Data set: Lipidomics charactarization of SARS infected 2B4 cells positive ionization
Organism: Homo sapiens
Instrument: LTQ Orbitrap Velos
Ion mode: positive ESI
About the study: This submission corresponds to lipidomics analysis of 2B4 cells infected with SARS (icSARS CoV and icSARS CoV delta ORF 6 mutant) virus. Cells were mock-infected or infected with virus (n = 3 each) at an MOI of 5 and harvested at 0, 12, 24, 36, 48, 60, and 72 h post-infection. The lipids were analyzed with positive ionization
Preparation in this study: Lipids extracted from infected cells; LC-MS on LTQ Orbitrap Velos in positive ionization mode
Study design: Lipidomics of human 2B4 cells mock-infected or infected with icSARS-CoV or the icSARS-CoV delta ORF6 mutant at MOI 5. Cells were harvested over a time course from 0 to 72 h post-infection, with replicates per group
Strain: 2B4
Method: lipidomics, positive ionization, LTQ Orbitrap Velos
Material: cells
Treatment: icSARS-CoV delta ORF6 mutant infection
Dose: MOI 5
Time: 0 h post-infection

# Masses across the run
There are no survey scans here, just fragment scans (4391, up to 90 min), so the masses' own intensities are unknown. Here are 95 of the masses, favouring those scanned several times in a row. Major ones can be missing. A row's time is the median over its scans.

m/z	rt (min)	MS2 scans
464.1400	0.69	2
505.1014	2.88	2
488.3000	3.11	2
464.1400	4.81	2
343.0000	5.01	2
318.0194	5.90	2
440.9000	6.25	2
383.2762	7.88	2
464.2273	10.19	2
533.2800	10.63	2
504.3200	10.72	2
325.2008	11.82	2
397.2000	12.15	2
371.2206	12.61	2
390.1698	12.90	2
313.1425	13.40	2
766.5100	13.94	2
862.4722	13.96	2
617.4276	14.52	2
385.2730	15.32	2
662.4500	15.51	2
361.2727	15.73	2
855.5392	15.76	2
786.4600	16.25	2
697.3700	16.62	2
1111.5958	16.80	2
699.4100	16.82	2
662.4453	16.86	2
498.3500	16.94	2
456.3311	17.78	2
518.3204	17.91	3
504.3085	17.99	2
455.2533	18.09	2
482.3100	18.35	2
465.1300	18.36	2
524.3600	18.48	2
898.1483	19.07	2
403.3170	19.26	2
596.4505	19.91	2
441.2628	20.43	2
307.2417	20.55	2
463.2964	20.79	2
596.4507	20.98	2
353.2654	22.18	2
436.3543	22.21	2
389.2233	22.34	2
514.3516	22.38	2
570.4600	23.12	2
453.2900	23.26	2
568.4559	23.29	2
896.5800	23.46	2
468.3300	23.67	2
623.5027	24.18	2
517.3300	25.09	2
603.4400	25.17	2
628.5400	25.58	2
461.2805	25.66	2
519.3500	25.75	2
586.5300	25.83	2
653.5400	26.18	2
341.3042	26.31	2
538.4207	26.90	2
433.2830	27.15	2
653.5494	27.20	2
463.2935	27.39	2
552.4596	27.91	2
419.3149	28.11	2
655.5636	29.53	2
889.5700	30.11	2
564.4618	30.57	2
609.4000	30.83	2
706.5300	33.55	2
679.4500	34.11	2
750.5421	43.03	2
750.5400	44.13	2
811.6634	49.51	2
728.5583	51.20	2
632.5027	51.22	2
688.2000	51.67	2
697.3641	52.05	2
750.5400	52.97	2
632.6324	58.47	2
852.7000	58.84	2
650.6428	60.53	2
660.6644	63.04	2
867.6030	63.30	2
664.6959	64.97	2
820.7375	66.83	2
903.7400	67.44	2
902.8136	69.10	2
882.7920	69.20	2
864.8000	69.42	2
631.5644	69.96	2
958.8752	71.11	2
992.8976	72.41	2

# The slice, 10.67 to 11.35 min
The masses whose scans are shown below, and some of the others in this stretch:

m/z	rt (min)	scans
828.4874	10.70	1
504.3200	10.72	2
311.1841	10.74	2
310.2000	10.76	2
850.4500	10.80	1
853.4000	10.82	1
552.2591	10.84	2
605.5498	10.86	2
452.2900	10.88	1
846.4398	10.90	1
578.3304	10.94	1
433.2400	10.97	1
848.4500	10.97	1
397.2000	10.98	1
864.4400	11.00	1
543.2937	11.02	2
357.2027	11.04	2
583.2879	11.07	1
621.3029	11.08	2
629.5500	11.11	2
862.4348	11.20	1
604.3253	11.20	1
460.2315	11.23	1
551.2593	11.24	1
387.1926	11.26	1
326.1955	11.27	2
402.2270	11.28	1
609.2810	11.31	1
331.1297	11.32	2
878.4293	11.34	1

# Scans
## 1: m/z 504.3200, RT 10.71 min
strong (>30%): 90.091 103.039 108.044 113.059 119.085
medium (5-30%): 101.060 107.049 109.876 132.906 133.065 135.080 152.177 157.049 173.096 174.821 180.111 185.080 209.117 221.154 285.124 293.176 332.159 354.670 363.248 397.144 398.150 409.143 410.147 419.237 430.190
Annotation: Small ions: 119.085 C9H11+, 108.044 C6H6NO+, 103.039 C4H7O3+, 101.060 C5H9O2+, 90.091 C4H12NO+. No confident formula. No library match.

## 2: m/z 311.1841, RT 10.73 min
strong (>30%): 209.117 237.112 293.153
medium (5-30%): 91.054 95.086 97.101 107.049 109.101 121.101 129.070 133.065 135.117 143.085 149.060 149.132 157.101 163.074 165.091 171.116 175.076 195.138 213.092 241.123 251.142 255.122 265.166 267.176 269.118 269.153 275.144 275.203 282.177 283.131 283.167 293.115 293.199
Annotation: Losses from the precursor: C4H8 to 255.122. Small ions: 171.116 C13H15+, 157.101 C12H13+, 149.132 C11H17+, 143.085 C11H11+, 135.117 C10H15+, 129.070 C10H9+, 121.101 C9H13+, 109.101 C8H13+, 97.101 C7H13+, 95.086 C7H11+, 91.054 C7H7+. No confident formula. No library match.

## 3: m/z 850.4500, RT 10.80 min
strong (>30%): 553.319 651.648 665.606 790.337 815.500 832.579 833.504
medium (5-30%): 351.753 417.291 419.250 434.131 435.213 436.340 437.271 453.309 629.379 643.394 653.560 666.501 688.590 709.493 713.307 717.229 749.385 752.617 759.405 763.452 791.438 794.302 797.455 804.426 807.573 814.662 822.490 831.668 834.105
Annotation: Best ion formula, uncertain: C42H69NNaO15+. A better scan would help confirm this. Some main peaks are unassigned, so the spectrum may be mixed.

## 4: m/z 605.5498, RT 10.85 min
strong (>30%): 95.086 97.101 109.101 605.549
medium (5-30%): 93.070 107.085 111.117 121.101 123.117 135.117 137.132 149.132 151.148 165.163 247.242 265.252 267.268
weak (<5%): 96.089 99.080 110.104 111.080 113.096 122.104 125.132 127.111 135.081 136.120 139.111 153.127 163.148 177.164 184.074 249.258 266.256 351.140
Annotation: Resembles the [M+H-H2O]+ spectrum of DG 34:1 (m/z 577.5190); the precursor differs by +C2H4. (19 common, 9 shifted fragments) That gives C39H73O4+. The link is tentative.
Peak formulas, by exact mass:
- 605.549: C39H73O4+ precursor
- 267.268: C18H35O+
- 265.252: C18H33O+
- 247.242: C18H31+
- 177.164: C13H21+
- 165.163: C12H21+
- 163.148: C12H19+
- 151.148: C11H19+
- 149.132: C11H17+
- 139.111: C9H15O+
- 137.132: C10H17+
- 135.117: C10H15+
- 127.111: C8H15O+
- 125.132: C9H17+
- 123.117: C9H15+
- 121.101: C9H13+
- 113.096: C7H13O+
- 111.117: C8H15+
- 111.080: C7H11O+
- 109.101: C8H13+
- 107.085: C8H11+
- 99.080: C6H11O+
- 97.101: C7H13+
- 95.086: C7H11+
- 93.070: C7H9+

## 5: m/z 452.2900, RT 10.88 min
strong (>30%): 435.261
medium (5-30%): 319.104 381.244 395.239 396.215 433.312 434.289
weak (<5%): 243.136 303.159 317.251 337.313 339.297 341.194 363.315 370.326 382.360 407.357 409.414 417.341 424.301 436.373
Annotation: Best ion formula, uncertain: C27H38N3O3+.

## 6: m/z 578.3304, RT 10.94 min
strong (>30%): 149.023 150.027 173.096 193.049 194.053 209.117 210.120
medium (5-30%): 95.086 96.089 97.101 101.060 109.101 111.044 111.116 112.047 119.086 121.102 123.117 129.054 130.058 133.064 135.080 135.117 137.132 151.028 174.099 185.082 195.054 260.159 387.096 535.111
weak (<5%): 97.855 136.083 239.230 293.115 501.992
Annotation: Small ions: 137.132 C10H17+, 135.117 C10H15+, 135.080 C9H11O+, 123.117 C9H15+, 121.102 C9H13+, 119.086 C9H11+, 111.116 C8H15+, 111.044 C6H7O2+, 109.101 C8H13+, 101.060 C5H9O2+, 97.101 C7H13+, 95.086 C7H11+. No confident formula. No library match.

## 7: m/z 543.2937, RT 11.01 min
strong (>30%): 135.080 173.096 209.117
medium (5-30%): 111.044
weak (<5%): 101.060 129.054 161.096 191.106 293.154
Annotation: Best ion formula, uncertain: C31H43O8+.
Peak formulas, by exact mass:
- 209.117: C12H17O3+
- 173.096: C12H13O+
- 135.080: C9H11O+
- 129.054: C6H9O3+
- 111.044: C6H7O2+

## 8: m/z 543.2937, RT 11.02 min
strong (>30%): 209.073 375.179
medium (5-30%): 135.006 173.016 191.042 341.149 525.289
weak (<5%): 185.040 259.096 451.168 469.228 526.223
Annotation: Best ion formula, uncertain: C31H43O8+. A better scan would help confirm this. Some main peaks are unassigned, so the spectrum may be mixed.

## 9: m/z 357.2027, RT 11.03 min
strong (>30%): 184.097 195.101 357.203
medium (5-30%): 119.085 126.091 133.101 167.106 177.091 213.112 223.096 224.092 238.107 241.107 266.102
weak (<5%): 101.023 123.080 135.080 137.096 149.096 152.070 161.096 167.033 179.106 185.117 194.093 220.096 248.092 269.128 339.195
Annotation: Ranked ion formulas (unconfirmed): C17H29N2O6+, score 0.53. The first would be C17H28N2O6 as [M+H]+. If C17H29N2O6+: peaks explained: 241.107 C12H17O5+, 238.107 C12H16NO4+, 224.092 C11H14NO4+, 223.096 C12H15O4+, 213.112 C11H17O4+, 195.101 C11H15O3+, 184.097 C9H14NO3+, 179.106 C11H15O2+, 177.091 C11H13O2+, 167.106 C10H15O2+, 149.096 C10H13O+, 133.101 C10H13+, 126.091 C7H12NO+, 119.085 C9H11+, 101.023 C4H5O3+. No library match.

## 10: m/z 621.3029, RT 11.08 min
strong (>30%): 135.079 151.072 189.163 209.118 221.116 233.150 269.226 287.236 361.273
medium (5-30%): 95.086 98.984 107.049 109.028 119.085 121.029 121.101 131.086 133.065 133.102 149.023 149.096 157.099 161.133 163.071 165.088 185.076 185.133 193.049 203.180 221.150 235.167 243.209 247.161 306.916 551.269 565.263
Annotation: Small ions: 161.133 C12H17+, 133.102 C10H13+, 131.086 C10H11+, 121.101 C9H13+, 119.085 C9H11+, 109.028 C6H5O2+, 107.049 C7H7O+, 95.086 C7H11+. No confident formula. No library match.

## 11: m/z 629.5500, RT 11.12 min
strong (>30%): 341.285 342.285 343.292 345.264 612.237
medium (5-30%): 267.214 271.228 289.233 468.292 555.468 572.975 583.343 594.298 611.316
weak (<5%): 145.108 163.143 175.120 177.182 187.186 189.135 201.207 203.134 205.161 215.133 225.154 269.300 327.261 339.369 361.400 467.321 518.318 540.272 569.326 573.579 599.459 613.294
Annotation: Best ion formula, uncertain: C41H73O4+. Some main peaks are unassigned, so the spectrum may be mixed.

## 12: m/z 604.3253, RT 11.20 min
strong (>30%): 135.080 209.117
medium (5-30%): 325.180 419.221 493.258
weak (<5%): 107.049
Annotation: [M+NH4]+ of C36H42O7, probably CC(C)(c1ccc(O)cc1)c1ccc(OCC(O)COc2ccc(C(C)(C)c3ccc(OCC(O)CO)cc3)cc2)cc1.
Structure candidates for C36H42O7 [M+NH4]+, most likely first:
- CC(C)(c1ccc(O)cc1)c1ccc(OCC(O)COc2ccc(C(C)(C)c3ccc(OCC(O)CO)cc3)cc2)cc1 (75%)
- CC(C)(c1ccc(OCC(O)CO)cc1)c1ccc(Oc2ccc(C(C)(C)c3ccc(OCC(O)CO)cc3)cc2)cc1 (4%)
- other (21%)
Peak formulas, by exact mass:
- 493.258: C30H37O6+ (C6H9NO lost)
- 419.221: C27H31O4+ (C9H15NO3 lost)
- 325.180: C21H25O3+
- 209.117: C12H17O3+ (piece *C(C)(C)c1ccc(OCC(O)CO)cc1)
- 135.080: C9H11O+ (piece *C(C)(C)c1ccc(O)cc1)

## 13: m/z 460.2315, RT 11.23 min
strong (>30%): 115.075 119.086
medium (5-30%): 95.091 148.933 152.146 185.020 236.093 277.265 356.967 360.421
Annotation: Small ions: 119.086 C9H11+, 115.075 C6H11O2+. Ranked ion formulas (unconfirmed): C18H39NO10P+, score 0.08. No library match.

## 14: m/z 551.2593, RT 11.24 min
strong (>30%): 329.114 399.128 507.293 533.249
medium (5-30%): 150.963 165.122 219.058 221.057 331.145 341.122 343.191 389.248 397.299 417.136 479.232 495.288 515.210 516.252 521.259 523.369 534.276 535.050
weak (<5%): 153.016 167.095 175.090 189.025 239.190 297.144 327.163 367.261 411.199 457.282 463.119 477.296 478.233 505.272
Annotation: Best ion formula, uncertain: C30H40NaO8+. A better scan would help confirm this.

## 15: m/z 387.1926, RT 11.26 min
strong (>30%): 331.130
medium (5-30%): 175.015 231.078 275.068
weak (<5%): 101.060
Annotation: Losses from the precursor: C4H8 to 331.130. Ranked ion formulas (unconfirmed): C19H32O6P+, score 0.53; C24H28NaO3+, score 0.08. The first would be C19H31O6P as [M+H]+. If C19H32O6P+: peaks explained: 331.130 C15H24O6P+, 275.068 C11H16O6P+, 231.078 C10H16O4P+, 175.015 C6H8O4P+. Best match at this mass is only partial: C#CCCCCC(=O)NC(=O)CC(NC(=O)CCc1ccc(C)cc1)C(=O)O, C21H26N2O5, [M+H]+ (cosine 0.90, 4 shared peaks).

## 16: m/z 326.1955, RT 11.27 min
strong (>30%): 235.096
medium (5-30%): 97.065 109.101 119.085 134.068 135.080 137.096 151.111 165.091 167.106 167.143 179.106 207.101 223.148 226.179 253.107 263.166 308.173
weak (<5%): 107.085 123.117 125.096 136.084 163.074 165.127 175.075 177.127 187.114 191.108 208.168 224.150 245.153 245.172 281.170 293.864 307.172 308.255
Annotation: Likely formula C17H24O5 ([M+NH4]+, ion C17H28NO5+). A better scan would help confirm this.
Peak formulas, by exact mass:
- 253.107: C13H17O5+ (C4H11N lost)
- 226.179: C13H24NO2+ (C4H4O3 lost)
- 207.101: C12H15O3+ (C5H13NO2 lost)
- 179.106: C11H15O2+ (C6H13NO3 lost)
- 167.143: C11H19O+ (C6H9NO4 lost)
- 167.106: C10H15O2+ (C7H13NO3 lost)
- 165.091: C10H13O2+ (C7H15NO3 lost)
- 151.111: C10H15O+ (C7H13NO4 lost)
- 137.096: C9H13O+ (C8H15NO4 lost)
- 135.080: C9H11O+ (C8H17NO4 lost)
- 125.096: C8H13O+
- 123.117: C9H15+
- 119.085: C9H11+
- 109.101: C8H13+
- 107.085: C8H11+
- 97.065: C6H9O+

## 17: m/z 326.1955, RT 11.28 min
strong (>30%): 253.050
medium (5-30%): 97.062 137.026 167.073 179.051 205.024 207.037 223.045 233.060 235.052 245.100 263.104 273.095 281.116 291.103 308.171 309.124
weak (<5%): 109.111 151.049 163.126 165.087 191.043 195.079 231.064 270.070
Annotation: Composition C17H28NO5+; not identified further. A better scan would help confirm this. Some main peaks are unassigned, so the spectrum may be mixed.

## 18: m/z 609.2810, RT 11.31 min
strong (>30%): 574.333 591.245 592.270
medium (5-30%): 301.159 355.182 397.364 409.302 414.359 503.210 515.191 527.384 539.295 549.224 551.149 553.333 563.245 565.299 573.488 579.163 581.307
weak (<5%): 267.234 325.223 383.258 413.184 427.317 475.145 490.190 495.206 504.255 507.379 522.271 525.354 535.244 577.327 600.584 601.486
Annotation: Best ion formula, uncertain: C36H42NaO7+. This ion alone may not settle the call.

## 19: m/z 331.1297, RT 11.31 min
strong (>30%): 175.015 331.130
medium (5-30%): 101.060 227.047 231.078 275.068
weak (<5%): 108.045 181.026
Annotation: Best ion formula, uncertain: C15H24O6P+.
Structure candidates for C15H23O6P [M+H]+, most likely first:
- CCCCOP(=O)(OCC1(CO)COC1)Oc1ccccc1 (in silico) (15%)
- other (85%)
Peak formulas, by exact mass:
- 331.130: C15H24O6P+ precursor
- 275.068: C11H16O6P+ (C4H8 lost)
- 231.078: C10H16O4P+ (C5H8O2 lost)
- 227.047: C10H12O4P+ (C5H12O2 lost)
- 175.015: C6H8O4P+ (C9H16O2 lost)
- 101.060: C5H9O2+

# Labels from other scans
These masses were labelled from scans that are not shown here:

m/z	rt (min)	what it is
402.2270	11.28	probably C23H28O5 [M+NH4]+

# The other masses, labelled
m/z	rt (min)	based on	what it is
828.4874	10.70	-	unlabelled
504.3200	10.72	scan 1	unlabelled
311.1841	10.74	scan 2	unlabelled
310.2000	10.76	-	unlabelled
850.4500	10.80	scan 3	tentatively C42H69NNaO15+ (the spectrum may be mixed)
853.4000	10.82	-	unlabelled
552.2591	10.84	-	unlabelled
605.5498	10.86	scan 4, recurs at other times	C39H73O4+ (perhaps background, or a peak's tail)
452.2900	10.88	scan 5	tentatively C27H38N3O3+
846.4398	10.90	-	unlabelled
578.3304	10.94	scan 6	unlabelled
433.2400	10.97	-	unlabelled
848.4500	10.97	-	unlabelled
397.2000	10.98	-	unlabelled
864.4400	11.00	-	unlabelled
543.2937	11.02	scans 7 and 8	tentatively C31H43O8+
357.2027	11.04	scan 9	unlabelled
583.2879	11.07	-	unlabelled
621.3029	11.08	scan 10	unlabelled
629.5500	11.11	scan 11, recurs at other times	tentatively C41H73O4+ (the spectrum may be mixed) (perhaps background, or a peak's tail)
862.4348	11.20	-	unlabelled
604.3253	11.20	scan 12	likely CC(C)(c1ccc(O)cc1)c1ccc(OCC(O)COc2ccc(C(C)(C)c3ccc(OCC(O)CO)cc3)cc2)cc1, C36H42O7 [M+NH4]+, usually a lab contaminant
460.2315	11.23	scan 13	unlabelled
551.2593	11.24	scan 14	tentatively C30H40NaO8+
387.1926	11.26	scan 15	unlabelled
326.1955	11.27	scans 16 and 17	probably C17H24O5 [M+NH4]+
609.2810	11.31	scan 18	tentatively C36H42NaO7+
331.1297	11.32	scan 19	tentatively C15H24O6P+
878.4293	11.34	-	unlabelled